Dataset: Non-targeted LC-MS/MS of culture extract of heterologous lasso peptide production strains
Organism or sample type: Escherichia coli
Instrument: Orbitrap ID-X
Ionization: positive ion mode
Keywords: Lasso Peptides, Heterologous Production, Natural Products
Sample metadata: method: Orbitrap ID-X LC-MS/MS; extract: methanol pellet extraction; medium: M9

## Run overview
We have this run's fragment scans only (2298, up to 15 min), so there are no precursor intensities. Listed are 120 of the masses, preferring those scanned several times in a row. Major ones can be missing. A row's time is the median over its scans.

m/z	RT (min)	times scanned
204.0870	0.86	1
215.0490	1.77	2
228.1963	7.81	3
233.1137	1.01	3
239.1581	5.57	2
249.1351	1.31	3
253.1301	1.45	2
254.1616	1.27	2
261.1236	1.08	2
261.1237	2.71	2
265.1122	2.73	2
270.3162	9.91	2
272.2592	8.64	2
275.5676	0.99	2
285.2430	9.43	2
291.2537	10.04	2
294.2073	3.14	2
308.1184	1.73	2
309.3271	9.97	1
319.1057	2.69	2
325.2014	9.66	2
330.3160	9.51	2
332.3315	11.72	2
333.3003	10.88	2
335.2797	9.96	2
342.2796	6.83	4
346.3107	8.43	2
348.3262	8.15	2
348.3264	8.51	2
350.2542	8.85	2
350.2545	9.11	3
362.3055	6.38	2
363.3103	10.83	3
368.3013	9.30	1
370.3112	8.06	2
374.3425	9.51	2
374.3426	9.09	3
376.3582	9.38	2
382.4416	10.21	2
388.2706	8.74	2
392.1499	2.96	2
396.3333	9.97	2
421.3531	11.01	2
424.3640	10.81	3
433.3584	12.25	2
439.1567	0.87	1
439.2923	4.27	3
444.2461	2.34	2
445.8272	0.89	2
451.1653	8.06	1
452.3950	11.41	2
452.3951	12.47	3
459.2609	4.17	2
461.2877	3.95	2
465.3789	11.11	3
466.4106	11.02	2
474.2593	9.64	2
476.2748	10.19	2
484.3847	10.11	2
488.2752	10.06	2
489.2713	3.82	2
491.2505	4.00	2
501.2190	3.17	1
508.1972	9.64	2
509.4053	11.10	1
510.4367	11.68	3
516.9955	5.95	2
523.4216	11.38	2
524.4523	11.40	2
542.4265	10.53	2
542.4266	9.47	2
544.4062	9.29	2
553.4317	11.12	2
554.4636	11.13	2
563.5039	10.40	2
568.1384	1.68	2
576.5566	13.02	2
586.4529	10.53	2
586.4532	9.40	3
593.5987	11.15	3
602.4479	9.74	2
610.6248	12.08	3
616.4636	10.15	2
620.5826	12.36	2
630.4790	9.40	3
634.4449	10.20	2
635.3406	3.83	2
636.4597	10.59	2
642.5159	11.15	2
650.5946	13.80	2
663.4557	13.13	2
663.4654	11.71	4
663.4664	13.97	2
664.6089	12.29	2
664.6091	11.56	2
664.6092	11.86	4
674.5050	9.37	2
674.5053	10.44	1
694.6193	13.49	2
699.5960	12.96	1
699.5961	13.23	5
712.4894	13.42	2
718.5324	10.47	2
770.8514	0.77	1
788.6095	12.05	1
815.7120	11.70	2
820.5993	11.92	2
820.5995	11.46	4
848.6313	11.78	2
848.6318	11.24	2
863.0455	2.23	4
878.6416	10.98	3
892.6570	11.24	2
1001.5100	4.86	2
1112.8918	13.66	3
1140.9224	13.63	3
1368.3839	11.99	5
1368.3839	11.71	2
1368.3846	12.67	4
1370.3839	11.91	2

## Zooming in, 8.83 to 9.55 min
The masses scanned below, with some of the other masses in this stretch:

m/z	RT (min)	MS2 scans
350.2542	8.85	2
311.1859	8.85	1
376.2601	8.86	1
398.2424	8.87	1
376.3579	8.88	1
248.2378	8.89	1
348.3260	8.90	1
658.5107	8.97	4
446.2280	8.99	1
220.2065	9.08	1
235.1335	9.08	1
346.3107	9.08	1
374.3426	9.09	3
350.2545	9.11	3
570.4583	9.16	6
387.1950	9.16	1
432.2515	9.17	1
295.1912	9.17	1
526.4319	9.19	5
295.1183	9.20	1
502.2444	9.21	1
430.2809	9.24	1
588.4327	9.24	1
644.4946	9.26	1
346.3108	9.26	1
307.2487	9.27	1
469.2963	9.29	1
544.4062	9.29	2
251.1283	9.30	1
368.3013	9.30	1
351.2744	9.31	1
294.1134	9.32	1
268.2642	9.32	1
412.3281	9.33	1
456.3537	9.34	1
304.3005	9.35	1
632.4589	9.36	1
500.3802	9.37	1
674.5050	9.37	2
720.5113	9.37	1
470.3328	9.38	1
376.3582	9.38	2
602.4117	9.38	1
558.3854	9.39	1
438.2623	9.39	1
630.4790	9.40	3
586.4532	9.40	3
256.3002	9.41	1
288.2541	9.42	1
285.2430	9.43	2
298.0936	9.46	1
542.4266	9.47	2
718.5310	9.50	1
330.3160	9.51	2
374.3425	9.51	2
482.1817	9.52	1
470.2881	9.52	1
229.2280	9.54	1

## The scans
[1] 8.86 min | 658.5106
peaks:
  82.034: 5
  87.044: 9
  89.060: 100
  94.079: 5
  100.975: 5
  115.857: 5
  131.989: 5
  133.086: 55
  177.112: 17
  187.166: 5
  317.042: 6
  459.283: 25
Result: Likely formula C33H68O11 ([M+NH4]+, ion C33H72NO11+). (p = 0.77). Likely class: Organooxygen compounds.
Structure candidates for C33H68O11 [M+NH4]+, most likely first: C13-Alcohol-10-ethoxylate, CCCCCCCCCCCCCOCCOCCOCCOCCOCCOCCOCCOCCOCCOCCO (0.23); CCCCCCCCCCCC(C)OCCOCCOCCOCCOCCOCCOCCOCCOCCOCCO (0.20); CC(C)CCCCCCCCCCOCCOCCOCCOCCOCCOCCOCCOCCOCCOCCO (0.05); not listed (0.52)
Fragment ions: 87.044: C4H7O2+; 89.060: C4H9O2+; 133.086: C6H13O3+; 177.112: C8H17O4+

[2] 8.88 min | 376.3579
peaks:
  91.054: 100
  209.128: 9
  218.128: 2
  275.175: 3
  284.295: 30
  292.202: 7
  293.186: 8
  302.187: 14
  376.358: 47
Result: The ion is C25H46NO+. (p = 1.00).
Structure candidates for C25H46NO [M]+, most likely first: benzyl-(2-hydroxyhexadecyl)-dimethylazanium, CCCCCCCCCCCCCCC(O)C[N+](C)(C)Cc1ccccc1 (0.12); C[N+](C)(CCCCCCCCCCCCCCCCO)Cc1ccccc1 (in silico) (0.09); not listed (0.79)
Fragment ions: 91.054: C7H7+; 284.295: C18H38NO+ (loss of C7H8); 376.358: C25H46NO+ (precursor)

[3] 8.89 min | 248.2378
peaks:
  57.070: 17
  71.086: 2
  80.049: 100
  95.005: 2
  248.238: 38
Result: Likely 1-dodecylpyridin-1-ium, CCCCCCCCCCCC[n+]1ccccc1 or a close isomer (C17H30N, [M]+). (p = 0.74). Likely class: Pyridines and derivatives.
Fragment ions: 57.070: C4H9+ (loss of C13H21N); 80.049: C5H6N+ (loss of C12H24); 248.238: C17H30N+ (precursor)

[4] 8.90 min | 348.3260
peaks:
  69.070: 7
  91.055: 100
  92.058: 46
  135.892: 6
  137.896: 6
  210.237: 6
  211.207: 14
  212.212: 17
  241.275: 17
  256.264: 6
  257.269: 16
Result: The ion is C23H42NO+. This scan alone may not settle the call.

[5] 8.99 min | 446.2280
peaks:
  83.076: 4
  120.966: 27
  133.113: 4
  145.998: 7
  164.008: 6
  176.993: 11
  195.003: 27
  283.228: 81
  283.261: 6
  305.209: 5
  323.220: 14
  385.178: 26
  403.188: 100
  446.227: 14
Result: The ion is C19H38NNaO7P+.

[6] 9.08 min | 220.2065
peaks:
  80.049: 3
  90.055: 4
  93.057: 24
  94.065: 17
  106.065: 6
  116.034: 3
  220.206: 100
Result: The ion is C15H26N+. (p = 1.00). Likely class: Pyridines and derivatives.
Fragment ions: 80.049: C5H6N+ (loss of C10H20); 93.057: C6H7N+•; 94.065: C6H8N+ (loss of C9H18); 106.065: C7H8N+ (loss of C8H18); 220.206: C15H26N+ (precursor)

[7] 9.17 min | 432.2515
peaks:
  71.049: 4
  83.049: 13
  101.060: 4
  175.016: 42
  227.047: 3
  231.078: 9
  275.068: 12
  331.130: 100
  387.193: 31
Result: Precursor loses C2H7N to 387.193. Tentative formulas, best first: C21H39NO6P+ 0.56. Top candidate: [M+H]+ of C21H38NO6P. If C21H39NO6P+: fragments: 387.193 C19H32O6P+, 331.130 C15H24O6P+, 275.068 C11H16O6P+, 231.078 C10H16O4P+, 175.016 C6H8O4P+, 101.060 C5H9O2+, 83.049 C5H7O+, 71.049 C4H7O+.

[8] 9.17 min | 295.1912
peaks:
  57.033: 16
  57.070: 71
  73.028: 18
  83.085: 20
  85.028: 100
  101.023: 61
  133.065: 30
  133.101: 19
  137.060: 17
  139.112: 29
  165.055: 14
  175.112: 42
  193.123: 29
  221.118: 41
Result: Likely formula C17H26O4 ([M+H]+, ion C17H27O4+). (p = 0.86).
Fragment ions: 57.033: C3H5O+; 57.070: C4H9+; 73.028: C3H5O2+; 83.085: C6H11+; 85.028: C4H5O2+; 101.023: C4H5O3+ (loss of C13H22O); 133.065: C9H9O+ (loss of C8H18O3); 133.101: C10H13+ (loss of C7H14O4); 137.060: C8H9O2+ (loss of C9H18O2); 139.112: C9H15O+ (loss of C8H12O3); 165.055: C9H9O3+ (loss of C8H18O); 175.112: C12H15O+ (loss of C5H12O3); 193.123: C12H17O2+ (loss of C5H10O2); 221.118: C13H17O3+ (loss of C4H10O)

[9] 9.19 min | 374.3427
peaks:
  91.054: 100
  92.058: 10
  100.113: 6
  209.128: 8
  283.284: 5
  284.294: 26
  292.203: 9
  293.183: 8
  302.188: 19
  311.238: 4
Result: The ion is C25H44NO+. (p = 0.99).
Structure candidates for C25H43NO [M+H]+, most likely first: n-benzyloctadecanamide, CCCCCCCCCCCCCCCCCC(=O)NCc1ccccc1 (0.41); not listed (0.59)
Fragment ions: 91.054: C7H7+; 284.294: C18H38NO+ (loss of C7H6)

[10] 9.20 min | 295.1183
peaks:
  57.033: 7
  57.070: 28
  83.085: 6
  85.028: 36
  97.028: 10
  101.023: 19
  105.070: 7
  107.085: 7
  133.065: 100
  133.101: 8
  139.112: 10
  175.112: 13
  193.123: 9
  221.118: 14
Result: The ion is C15H19O6+. (p = 0.99).
Fragment ions: 57.033: C3H5O+; 57.070: C4H9+; 83.085: C6H11+; 85.028: C4H5O2+; 97.028: C5H5O2+ (loss of C10H14O4); 101.023: C4H5O3+ (loss of C11H14O3); 105.070: C8H9+ (loss of C7H10O6); 107.085: C8H11+ (loss of C7H8O6); 133.065: C9H9O+ (loss of C6H10O5); 133.101: C10H13+ (loss of C5H6O6); 139.112: C9H15O+ (loss of C6H4O5); 175.112: C12H15O+ (loss of C3H4O5); 193.123: C12H17O2+ (loss of C3H2O4); 221.118: C13H17O3+ (loss of C2H2O3)

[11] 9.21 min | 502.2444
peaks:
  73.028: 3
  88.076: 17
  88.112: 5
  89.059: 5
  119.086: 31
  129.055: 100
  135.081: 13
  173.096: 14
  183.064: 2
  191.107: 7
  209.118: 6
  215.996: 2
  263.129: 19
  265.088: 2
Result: Likely formula C27H32O8 ([M+NH4]+, ion C27H36NO8+). (p = 0.97). Likely class: Benzene and substituted derivatives.
Structure candidates for C27H32O8 [M+NH4]+, most likely first: C=CC(=O)OCC(O)COc1ccc(C(C)(C)c2ccc(OCC(O)COC(=O)C=C)cc2)cc1 (0.45); C=CC(=O)OCC(O)COc1ccccc1C(C)(C)c1ccccc1OCC(O)COC(=O)C=C (0.05); not listed (0.50)
Fragment ions: 119.086: C9H11+; 129.055: C6H9O3+; 135.081: C9H11O+; 173.096: C12H13O+; 191.107: C12H15O2+; 209.118: C12H17O3+

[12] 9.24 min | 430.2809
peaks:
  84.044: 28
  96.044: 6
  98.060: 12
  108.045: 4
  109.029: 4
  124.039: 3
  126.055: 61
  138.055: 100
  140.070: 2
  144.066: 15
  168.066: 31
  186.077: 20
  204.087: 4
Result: The ion is C22H40NO7+. (p = 0.99). Likely class: Organooxygen compounds.
Structure candidates for C22H41NO8 [M+H-H2O]+, most likely first: CCCCCCCCCCCC(O)CC(=O)OC1C(O)C(CO)OC(O)C1NC(C)=O (0.09); not listed (0.91)
Fragment ions: 84.044: C4H6NO+; 96.044: C5H6NO+; 98.060: C5H8NO+; 108.045: C6H6NO+; 109.029: C6H5O2+; 126.055: C6H8NO2+; 138.055: C7H8NO2+; 144.066: C6H10NO3+; 168.066: C8H10NO3+; 186.077: C8H12NO4+; 204.087: C8H14NO5+

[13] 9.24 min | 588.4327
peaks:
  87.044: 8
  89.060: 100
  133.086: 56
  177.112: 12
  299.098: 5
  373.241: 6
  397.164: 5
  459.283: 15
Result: Likely formula C28H58O11 ([M+NH4]+, ion C28H62NO11+). (p = 0.97). Likely class: Organooxygen compounds.
Structure candidates for C28H58O11 [M+NH4]+, most likely first: CCCCCCCCOCCOCCOCCOCCOCCOCCOCCOCCOCCOCCO (0.35); CCCCC(CC)COCCOCCOCCOCCOCCOCCOCCOCCOCCOCCO (0.07); not listed (0.58)
Fragment ions: 87.044: C4H7O2+; 89.060: C4H9O2+; 133.086: C6H13O3+; 177.112: C8H17O4+; 299.098: C10H19O10+

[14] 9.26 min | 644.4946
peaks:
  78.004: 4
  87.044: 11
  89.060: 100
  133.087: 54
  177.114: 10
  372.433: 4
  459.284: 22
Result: Likely formula C32H66O11 ([M+NH4]+, ion C32H70NO11+). (p = 0.90). Likely class: Organooxygen compounds.
Structure candidates for C32H66O11 [M+NH4]+, most likely first: CCCCCCCCCCCCOCCOCCOCCOCCOCCOCCOCCOCCOCCOCCO (0.37); CC(C)CC(C)CC(CC(C)C)OCCOCCOCCOCCOCCOCCOCCOCCOCCOCCO (0.06); CCCCCCCCCCC(C)OCCOCCOCCOCCOCCOCCOCCOCCOCCOCCO (in silico) (0.04); not listed (0.53)
Fragment ions: 87.044: C4H7O2+; 89.060: C4H9O2+; 177.114: C11H15NO+•

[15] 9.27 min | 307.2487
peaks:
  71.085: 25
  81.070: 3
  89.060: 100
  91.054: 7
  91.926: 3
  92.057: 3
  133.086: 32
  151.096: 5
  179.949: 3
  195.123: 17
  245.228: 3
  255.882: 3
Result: Likely CCCCCCCCOCCOCCOCCOCCO (C16H34O5, [M+H]+). (p = 0.81). Likely class: Organooxygen compounds.
Structure candidates for C16H34O5 [M+H]+, most likely first: CCCCCCCCOCCOCCOCCOCCO (0.81); not listed (0.19)
Fragment ions: 71.085: C5H11+; 89.060: C4H9O2+; 91.054: C7H7+; 133.086: C6H13O3+ (loss of C10H22O2); 151.096: C6H15O4+ (loss of C10H20O); 195.123: C8H19O5+ (loss of C8H16)

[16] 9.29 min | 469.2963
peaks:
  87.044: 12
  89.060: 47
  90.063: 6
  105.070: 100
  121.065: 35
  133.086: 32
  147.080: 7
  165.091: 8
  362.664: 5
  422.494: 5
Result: Fragments with one fitting formula: 165.091 C10H13O2+, 133.086 C6H13O3+, 121.065 C8H9O+, 105.070 C8H9+, 89.060 C4H9O2+, 87.044 C4H7O2+.

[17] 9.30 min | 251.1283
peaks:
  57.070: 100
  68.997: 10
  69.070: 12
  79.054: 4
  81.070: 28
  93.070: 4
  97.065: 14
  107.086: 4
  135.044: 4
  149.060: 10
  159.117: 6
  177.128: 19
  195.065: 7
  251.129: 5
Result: Likely formula C14H18O4 ([M+H]+, ion C14H19O4+). (p = 0.99).
Structure candidates for C14H18O4 [M+H]+, most likely first: 3,6-ditert-butylfuro[3,2-b]furan-2,5-dione, CC(C)(C)C1=C2OC(=O)C(C(C)(C)C)=C2OC1=O (0.10); 1,4-ditert-butylfuro[3,4-c]furan-3,6-dione, CC(C)(C)C1=C2C(=O)OC(C(C)(C)C)=C2C(=O)O1 (0.07); C=CC1(C)COC(=O)C12OC(C(C)CC)=CC2=O (0.06); not listed (0.77)
Fragment ions: 57.070: C4H9+ (loss of C10H10O4); 68.997: C3HO2+ (loss of C11H18O2); 69.070: C5H9+ (loss of C9H10O4); 79.054: C6H7+ (loss of C8H12O4); 81.070: C6H9+ (loss of C8H10O4); 93.070: C7H9+ (loss of C7H10O4); 97.065: C6H9O+ (loss of C8H10O3); 135.044: C8H7O2+ (loss of C6H12O2); 149.060: C9H9O2+ (loss of C5H10O2); 159.117: C12H15+ (loss of C2H4O4); 177.128: C12H17O+ (loss of C2H2O3); 195.065: C10H11O4+ (loss of C4H8); 251.129: C14H19O4+ (precursor)

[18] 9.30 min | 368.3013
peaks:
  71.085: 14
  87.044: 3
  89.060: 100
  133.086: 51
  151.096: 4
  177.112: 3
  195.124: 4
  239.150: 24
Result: Likely 3,6,9,12,15-Pentaoxatricosan-1-ol, CCCCCCCCOCCOCCOCCOCCOCCO (C18H38O6, [M+NH4]+). (p = 0.71). Likely class: Organooxygen compounds.
Structure candidates for C18H38O6 [M+NH4]+, most likely first: 3,6,9,12,15-Pentaoxatricosan-1-ol, CCCCCCCCOCCOCCOCCOCCOCCO (0.71); not listed (0.29)
Fragment ions: 71.085: C5H11+; 89.060: C4H9O2+; 133.086: C6H13O3+; 239.150: C10H23O6+ (loss of C8H19N)

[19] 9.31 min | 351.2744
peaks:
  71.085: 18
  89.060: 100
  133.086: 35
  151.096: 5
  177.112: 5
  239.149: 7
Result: Appears at about the same time as scan 18, and together they fit one molecule, C18H38O6, as [M+NH4]+ there and [M+H]+ here. So this ion is probably C18H39O6+.
Structure candidates for C18H38O6 [M+H]+, most likely first: 3,6,9,12,15-Pentaoxatricosan-1-ol, CCCCCCCCOCCOCCOCCOCCOCCO (0.50); CCCCCC(CC)OCCOCCOCCOCCOCCO (0.04); not listed (0.46)
Fragment ions: 71.085: C5H11+; 89.060: C4H9O2+; 133.086: C6H13O3+; 151.096: C6H15O4+; 177.112: C8H17O4+ (loss of C10H22O2); 239.149: C10H23O6+ (loss of C8H16)

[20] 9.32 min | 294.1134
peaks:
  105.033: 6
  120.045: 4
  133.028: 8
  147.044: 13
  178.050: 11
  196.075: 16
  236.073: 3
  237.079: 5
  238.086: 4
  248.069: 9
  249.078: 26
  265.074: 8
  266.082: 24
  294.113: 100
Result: Likely formula C18H15NO3 ([M+H]+, ion C18H16NO3+). (p = 0.78).
Fragment ions: 105.033: C7H5O+ (loss of C11H11NO2); 120.045: C7H6NO+ (loss of C11H10O2); 133.028: C8H5O2+ (loss of C10H11NO); 147.044: C9H7O2+ (loss of C9H9NO); 178.050: C9H8NO3+ (loss of C9H8); 196.075: C13H10NO+ (loss of C5H6O2); 238.086: C15H12NO2+ (loss of C3H4O); 249.078: C16H11NO2+•; 265.074: C16H11NO3+•; 266.082: C16H12NO3+ (loss of C2H4); 294.113: C18H16NO3+ (precursor)

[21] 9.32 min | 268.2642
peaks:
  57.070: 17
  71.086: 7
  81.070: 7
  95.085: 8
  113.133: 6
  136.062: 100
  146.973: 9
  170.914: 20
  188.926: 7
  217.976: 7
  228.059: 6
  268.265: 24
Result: The ion is C17H34NO+. This scan alone may not settle the call. Some main peaks are unassigned, so the spectrum may be mixed.

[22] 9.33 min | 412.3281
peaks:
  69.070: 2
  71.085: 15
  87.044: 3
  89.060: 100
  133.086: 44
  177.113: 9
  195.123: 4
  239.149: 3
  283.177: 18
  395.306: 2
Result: Likely formula C20H42O7 ([M+NH4]+, ion C20H46NO7+). (p = 0.98). Likely class: Organooxygen compounds.
Structure candidates for C20H42O7 [M+NH4]+, most likely first: CCCCCCCCOCCOCCOCCOCCOCCOCCO (0.47); CCCCC(CC)COCCOCCOCCOCCOCCOCCO (0.04); not listed (0.49)
Fragment ions: 71.085: C5H11+; 89.060: C4H9O2+; 133.086: C6H13O3+; 177.113: C8H17O4+

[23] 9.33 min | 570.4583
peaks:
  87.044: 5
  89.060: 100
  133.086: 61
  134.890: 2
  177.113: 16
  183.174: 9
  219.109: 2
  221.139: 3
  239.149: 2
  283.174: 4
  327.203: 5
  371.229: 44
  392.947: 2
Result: Likely formula C29H60O9 ([M+NH4]+, ion C29H64NO9+). (p = 0.95). Likely class: Organooxygen compounds.
Structure candidates for C29H60O9 [M+NH4]+, most likely first: CCCCCCCCCCCC(C)OCCOCCOCCOCCOCCOCCOCCOCCO (0.26); CCCCCCCCCCCCCOCCOCCOCCOCCOCCOCCOCCOCCO (0.14); CCCCCCCCCCC(CC)OCCOCCOCCOCCOCCOCCOCCOCCO (in silico) (0.04); CCCCCCC(CCCCCC)OCCOCCOCCOCCOCCOCCOCCOCCO (in silico) (0.03); not listed (0.53)
Fragment ions: 87.044: C4H7O2+; 89.060: C4H9O2+; 133.086: C6H13O3+; 177.113: C8H17O4+; 183.174: C12H23O+; 283.174: C12H27O7+

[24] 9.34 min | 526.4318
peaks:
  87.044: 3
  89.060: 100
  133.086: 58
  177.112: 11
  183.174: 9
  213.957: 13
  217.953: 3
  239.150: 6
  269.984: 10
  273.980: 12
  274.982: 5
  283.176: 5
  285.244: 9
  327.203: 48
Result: Likely formula C27H56O8 ([M+NH4]+, ion C27H60NO8+). (p = 0.96).
Structure candidates for C27H56O8 [M+NH4]+, most likely first: CCCCCCCCCCCCCOCCOCCOCCOCCOCCOCCOCCO (0.19); CCCCCCCCCCCC(C)OCCOCCOCCOCCOCCOCCOCCO (in silico) (0.10); not listed (0.71)
Fragment ions: 183.174: C12H23O+

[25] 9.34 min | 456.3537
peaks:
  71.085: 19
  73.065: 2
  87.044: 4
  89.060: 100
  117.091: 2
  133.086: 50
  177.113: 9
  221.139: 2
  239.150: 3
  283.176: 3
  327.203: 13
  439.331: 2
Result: Likely formula C22H46O8 ([M+NH4]+, ion C22H50NO8+). (p = 1.00). Likely class: Organooxygen compounds.
Structure candidates for C22H46O8 [M+NH4]+, most likely first: CCCCCCCCOCCOCCOCCOCCOCCOCCOCCO (0.47); CCCCC(CC)COCCOCCOCCOCCOCCOCCOCCO (0.09); not listed (0.44)
Fragment ions: 71.085: C5H11+; 87.044: C4H7O2+; 89.060: C4H9O2+; 133.086: C6H13O3+; 177.113: C8H17O4+

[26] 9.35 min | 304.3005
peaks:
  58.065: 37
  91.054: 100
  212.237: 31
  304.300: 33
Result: Benzododecinium, CCCCCCCCCCCC[N+](C)(C)Cc1ccccc1 or a close isomer (C21H38N, [M]+). (p = 0.97). Likely class: Benzene and substituted derivatives.
Fragment ions: 58.065: C3H8N+; 91.054: C7H7+; 212.237: C14H30N+ (loss of C7H8); 304.300: C21H38N+ (precursor)

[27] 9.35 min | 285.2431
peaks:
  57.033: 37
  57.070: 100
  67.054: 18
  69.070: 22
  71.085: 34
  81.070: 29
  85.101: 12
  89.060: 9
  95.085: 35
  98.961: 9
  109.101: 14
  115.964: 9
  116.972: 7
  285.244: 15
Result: The ion is C17H33O3+. (p = 1.00). Likely class: Glycerolipids.
Fragment ions: 57.033: C3H5O+; 57.070: C4H9+; 67.054: C5H7+; 69.070: C5H9+; 71.085: C5H11+; 81.070: C6H9+; 85.101: C6H13+; 95.085: C7H11+ (loss of C10H22O3); 109.101: C8H13+ (loss of C9H20O3); 285.244: C17H33O3+ (precursor)

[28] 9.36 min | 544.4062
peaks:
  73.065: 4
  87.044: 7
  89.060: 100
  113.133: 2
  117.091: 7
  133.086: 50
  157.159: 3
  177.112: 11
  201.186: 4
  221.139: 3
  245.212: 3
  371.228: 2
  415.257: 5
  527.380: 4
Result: Tentatively CCCCCCCCOCCOCCOCCOCCOCCOCCOCCOCCOCCO (C26H54O10, [M+NH4]+). (p = 0.66). Likely class: Organooxygen compounds.
Structure candidates for C26H54O10 [M+NH4]+, most likely first: CCCCCCCCOCCOCCOCCOCCOCCOCCOCCOCCOCCO (0.66); CCCCC(CC)COCCOCCOCCOCCOCCOCCOCCOCCOCCO (0.04); not listed (0.30)
Fragment ions: 73.065: C4H9O+; 87.044: C4H7O2+; 89.060: C4H9O2+; 117.091: C6H13O2+; 133.086: C6H13O3+; 177.112: C8H17O4+; 201.186: C12H25O2+; 527.380: C26H55O10+ (loss of NH3)

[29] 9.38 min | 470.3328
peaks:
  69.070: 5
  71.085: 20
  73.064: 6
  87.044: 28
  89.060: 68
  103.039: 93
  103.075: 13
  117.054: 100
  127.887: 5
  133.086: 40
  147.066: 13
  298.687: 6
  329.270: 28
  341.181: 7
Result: Likely formula C22H44O9 ([M+NH4]+, ion C22H48NO9+). (p = 0.96). Likely class: Carboxylic acids and derivatives.
Fragment ions: 69.070: C5H9+; 71.085: C5H11+; 73.064: C4H9O+; 87.044: C4H7O2+; 89.060: C4H9O2+; 103.039: C4H7O3+; 103.075: C5H11O2+; 117.054: C5H9O3+; 133.086: C6H13O3+; 147.066: C6H11O4+; 341.181: C14H29O9+ (loss of C8H19N)

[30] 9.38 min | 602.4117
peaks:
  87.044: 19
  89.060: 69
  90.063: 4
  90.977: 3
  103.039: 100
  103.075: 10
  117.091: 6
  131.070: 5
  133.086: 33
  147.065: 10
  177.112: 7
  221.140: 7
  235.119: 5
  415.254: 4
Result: Likely formula C28H56O12 ([M+NH4]+, ion C28H60NO12+). (p = 1.00). Likely class: Carboxylic acids and derivatives.
Structure candidates for C28H56O12 [M+NH4]+, most likely first: CCCCCCCCOCCOCCOCCOCCOCCOCCOCCOCCOCCOCC(=O)O (0.43); CCCCOCCOCCOCCOCCOCCOCCOCCOCCOCCOCC(=O)OC(C)(C)C (0.08); not listed (0.49)
Fragment ions: 87.044: C4H7O2+; 89.060: C4H9O2+; 103.039: C4H7O3+; 103.075: C5H11O2+; 117.091: C6H13O2+; 131.070: C6H11O3+; 133.086: C6H13O3+; 147.065: C6H11O4+; 177.112: C8H17O4+; 415.254: C18H39O10+ (loss of C10H21NO2)

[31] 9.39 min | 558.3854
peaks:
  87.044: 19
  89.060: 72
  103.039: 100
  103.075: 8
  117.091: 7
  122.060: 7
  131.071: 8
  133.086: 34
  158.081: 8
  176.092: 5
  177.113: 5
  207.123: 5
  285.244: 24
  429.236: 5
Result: Tentatively CCCCCCCCOCCOCCOCCOCCOCCOCCOCCOCCOCC(=O)O (C26H52O11, [M+NH4]+). (p = 0.51). Likely class: Carboxylic acids and derivatives.
Structure candidates for C26H52O11 [M+NH4]+, most likely first: CCCCCCCCOCCOCCOCCOCCOCCOCCOCCOCCOCC(=O)O (0.51); not listed (0.49)
Fragment ions: 87.044: C4H7O2+; 89.060: C4H9O2+; 103.039: C4H7O3+; 103.075: C5H11O2+; 117.091: C6H13O2+; 131.071: C6H11O3+; 133.086: C6H13O3+; 158.081: C7H12NO3+; 176.092: C7H14NO4+; 207.123: C9H19O5+

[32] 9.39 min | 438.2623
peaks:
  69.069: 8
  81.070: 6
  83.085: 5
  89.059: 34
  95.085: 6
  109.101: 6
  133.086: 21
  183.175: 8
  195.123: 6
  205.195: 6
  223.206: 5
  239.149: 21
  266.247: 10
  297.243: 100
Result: lysophosphatidylethanolamine; LPE 15:1; C20H40NO7P; [M+H]+.
Fragment ions: 69.069: C5H9+; 81.070: C6H9+; 83.085: C6H11+; 89.059: C4H9O2+; 95.085: C7H11+; 109.101: C8H13+; 133.086: C6H13O3+; 183.175: C12H23O+; 205.195: C15H25+; 223.206: C15H27O+; 266.247: C17H32NO+ (loss of C3H9O6P); 297.243: C18H33O3+ (loss of C2H8NO4P)

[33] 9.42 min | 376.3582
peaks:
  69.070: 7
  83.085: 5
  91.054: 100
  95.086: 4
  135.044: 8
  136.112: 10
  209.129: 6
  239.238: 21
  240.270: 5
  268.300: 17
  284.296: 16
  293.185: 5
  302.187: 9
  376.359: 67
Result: Likely formula C25H46NO ([M]+, ion C25H46NO+). (p = 0.75). Likely class: Benzene and substituted derivatives.
Structure candidates for C25H46NO [M]+, most likely first: CCCCCCCCCCCCCCCC(O)[N+](C)(C)Cc1ccccc1 (in silico) (0.09); CCCCCCCCCCCCC(O)CCC[N+](C)(C)Cc1ccccc1 (in silico) (0.05); benzyl-(2-hydroxyhexadecan-3-yl)-dimethylazanium, CCCCCCCCCCCCCC(C(C)O)[N+](C)(C)Cc1ccccc1 (0.04); benzyl-(2-hydroxyhexadecyl)-dimethylazanium, CCCCCCCCCCCCCCC(O)C[N+](C)(C)Cc1ccccc1 (0.03); not listed (0.79)
Fragment ions: 69.070: C5H9+; 83.085: C6H11+; 91.054: C7H7+; 95.086: C7H11+; 136.112: C9H14N+; 239.238: C16H31O+ (loss of C9H15N); 268.300: C18H38N+ (loss of C7H8O); 376.359: C25H46NO+ (precursor)

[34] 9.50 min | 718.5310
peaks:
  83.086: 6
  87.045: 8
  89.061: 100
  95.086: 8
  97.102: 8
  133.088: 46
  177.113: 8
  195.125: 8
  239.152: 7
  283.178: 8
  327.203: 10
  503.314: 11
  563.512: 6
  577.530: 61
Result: Tentative composition C35H76NO13+.

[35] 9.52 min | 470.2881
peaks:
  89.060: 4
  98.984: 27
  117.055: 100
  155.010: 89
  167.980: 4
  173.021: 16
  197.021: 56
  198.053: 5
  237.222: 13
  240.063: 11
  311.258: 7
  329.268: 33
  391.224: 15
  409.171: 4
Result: A weak lead: LPE 16:0;O, C21H44NO8P, [M+H]+. (p = 0.60).
Fragment ions: 89.060: C4H9O2+; 98.984: H4O4P+; 117.055: C5H9O3+; 155.010: C3H8O5P+; 173.021: C3H10O6P+; 197.021: C5H10O6P+; 198.053: C5H13NO5P+; 237.222: C16H29O+; 240.063: C7H15NO6P+; 311.258: C19H35O3+; 329.268: C19H37O4+ (loss of C2H8NO4P); 391.224: C19H36O6P+

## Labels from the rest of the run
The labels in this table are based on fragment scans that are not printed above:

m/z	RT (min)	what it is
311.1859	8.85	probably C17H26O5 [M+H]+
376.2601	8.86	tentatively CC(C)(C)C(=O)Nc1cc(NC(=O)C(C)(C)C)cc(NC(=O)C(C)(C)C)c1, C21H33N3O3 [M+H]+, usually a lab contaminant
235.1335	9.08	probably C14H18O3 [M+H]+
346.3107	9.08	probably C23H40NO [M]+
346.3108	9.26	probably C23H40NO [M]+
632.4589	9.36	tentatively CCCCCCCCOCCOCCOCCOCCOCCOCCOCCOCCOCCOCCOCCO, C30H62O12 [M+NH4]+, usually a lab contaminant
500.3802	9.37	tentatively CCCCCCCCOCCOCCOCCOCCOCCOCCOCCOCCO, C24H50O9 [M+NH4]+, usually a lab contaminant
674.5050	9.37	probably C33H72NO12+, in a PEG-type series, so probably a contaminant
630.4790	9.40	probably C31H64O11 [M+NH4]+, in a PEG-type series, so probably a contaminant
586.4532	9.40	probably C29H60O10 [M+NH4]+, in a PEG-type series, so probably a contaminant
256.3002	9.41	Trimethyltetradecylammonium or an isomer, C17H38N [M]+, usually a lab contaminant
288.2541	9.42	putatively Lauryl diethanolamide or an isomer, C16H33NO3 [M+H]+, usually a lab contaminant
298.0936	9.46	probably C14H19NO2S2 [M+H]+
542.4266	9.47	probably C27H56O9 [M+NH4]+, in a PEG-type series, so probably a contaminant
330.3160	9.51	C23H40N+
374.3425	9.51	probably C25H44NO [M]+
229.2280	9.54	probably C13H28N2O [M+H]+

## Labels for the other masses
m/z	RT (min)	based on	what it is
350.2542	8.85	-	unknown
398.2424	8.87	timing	probably [M+Na]+ of the molecule that gives 376.2601 (C21H33N3O3), usually a lab contaminant
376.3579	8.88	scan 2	C25H46NO+
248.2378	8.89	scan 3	likely 1-dodecylpyridin-1-ium or an isomer, C17H30N [M]+, usually a lab contaminant
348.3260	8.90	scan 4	probably C23H42NO+
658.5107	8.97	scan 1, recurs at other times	probably C33H68O11 [M+NH4]+ (perhaps background, or a peak's tail)
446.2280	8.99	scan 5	probably C19H38NNaO7P+
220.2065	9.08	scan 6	C15H26N+
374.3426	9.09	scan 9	C25H44NO+
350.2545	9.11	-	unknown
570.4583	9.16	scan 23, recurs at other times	probably C29H60O9 [M+NH4]+ (perhaps background, or a peak's tail)
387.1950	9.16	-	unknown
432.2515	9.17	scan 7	unknown
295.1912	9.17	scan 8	probably C17H26O4 [M+H]+
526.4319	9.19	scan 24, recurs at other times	probably C27H56O8 [M+NH4]+ (perhaps background, or a peak's tail)
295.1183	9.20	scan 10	C15H19O6+
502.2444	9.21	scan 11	probably C27H32O8 [M+NH4]+
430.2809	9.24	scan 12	C22H40NO7+
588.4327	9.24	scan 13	probably C28H58O11 [M+NH4]+, in a PEG-type series, so probably a contaminant
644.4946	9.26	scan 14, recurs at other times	probably C32H66O11 [M+NH4]+ (perhaps background, or a peak's tail)
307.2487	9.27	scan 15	likely CCCCCCCCOCCOCCOCCOCCO, C16H34O5 [M+H]+, usually a lab contaminant
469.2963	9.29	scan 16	unknown
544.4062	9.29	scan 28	tentatively CCCCCCCCOCCOCCOCCOCCOCCOCCOCCOCCOCCO, C26H54O10 [M+NH4]+, usually a lab contaminant
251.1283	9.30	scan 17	probably C14H18O4 [M+H]+
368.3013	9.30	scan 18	likely 3,6,9,12,15-Pentaoxatricosan-1-ol, C18H38O6 [M+NH4]+, usually a lab contaminant
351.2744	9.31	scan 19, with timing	probably [M+H]+ of the molecule that gives 368.3013 (likely 3,6,9,12,15-Pentaoxatricosan-1-ol), usually a lab contaminant
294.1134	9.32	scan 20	probably C18H15NO3 [M+H]+
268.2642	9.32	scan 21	probably C17H34NO+ (the spectrum may be mixed)
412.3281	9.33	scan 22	probably C20H42O7 [M+NH4]+, in a PEG-type series, so probably a contaminant
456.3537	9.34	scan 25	probably C22H46O8 [M+NH4]+, in a PEG-type series, so probably a contaminant
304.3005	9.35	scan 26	Benzododecinium or an isomer, C21H38N [M]+, usually a lab contaminant
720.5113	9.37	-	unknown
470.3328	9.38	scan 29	probably C22H44O9 [M+NH4]+
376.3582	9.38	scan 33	probably C25H46NO [M]+
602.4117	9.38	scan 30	probably C28H56O12 [M+NH4]+
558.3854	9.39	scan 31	tentatively CCCCCCCCOCCOCCOCCOCCOCCOCCOCCOCCOCC(=O)O, C26H52O11 [M+NH4]+, usually a lab contaminant
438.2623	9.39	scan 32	LPE 15:1, C20H40NO7P [M+H]+
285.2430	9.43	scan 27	C17H33O3+
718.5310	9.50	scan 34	tentatively C35H76NO13+, in a PEG-type series, so probably a contaminant
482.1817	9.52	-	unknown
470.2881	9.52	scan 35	tentatively LPE 16:0;O, C21H44NO8P [M+H]+

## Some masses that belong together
- At 8.86 min, 2 masses probably come from one molecule, tentatively CC(C)(C)C(=O)Nc1cc(NC(=O)C(C)(C)C)cc(NC(=O)C(C)(C)C)c1 (C21H33N3O3), usually a lab contaminant: 376.2601 [M+H]+ and 398.2424 [M+Na]+.
- At 9.30 min, 2 masses probably come from one molecule, likely 3,6,9,12,15-Pentaoxatricosan-1-ol (C18H38O6), usually a lab contaminant: 368.3013 [M+NH4]+ and 351.2744 [M+H]+.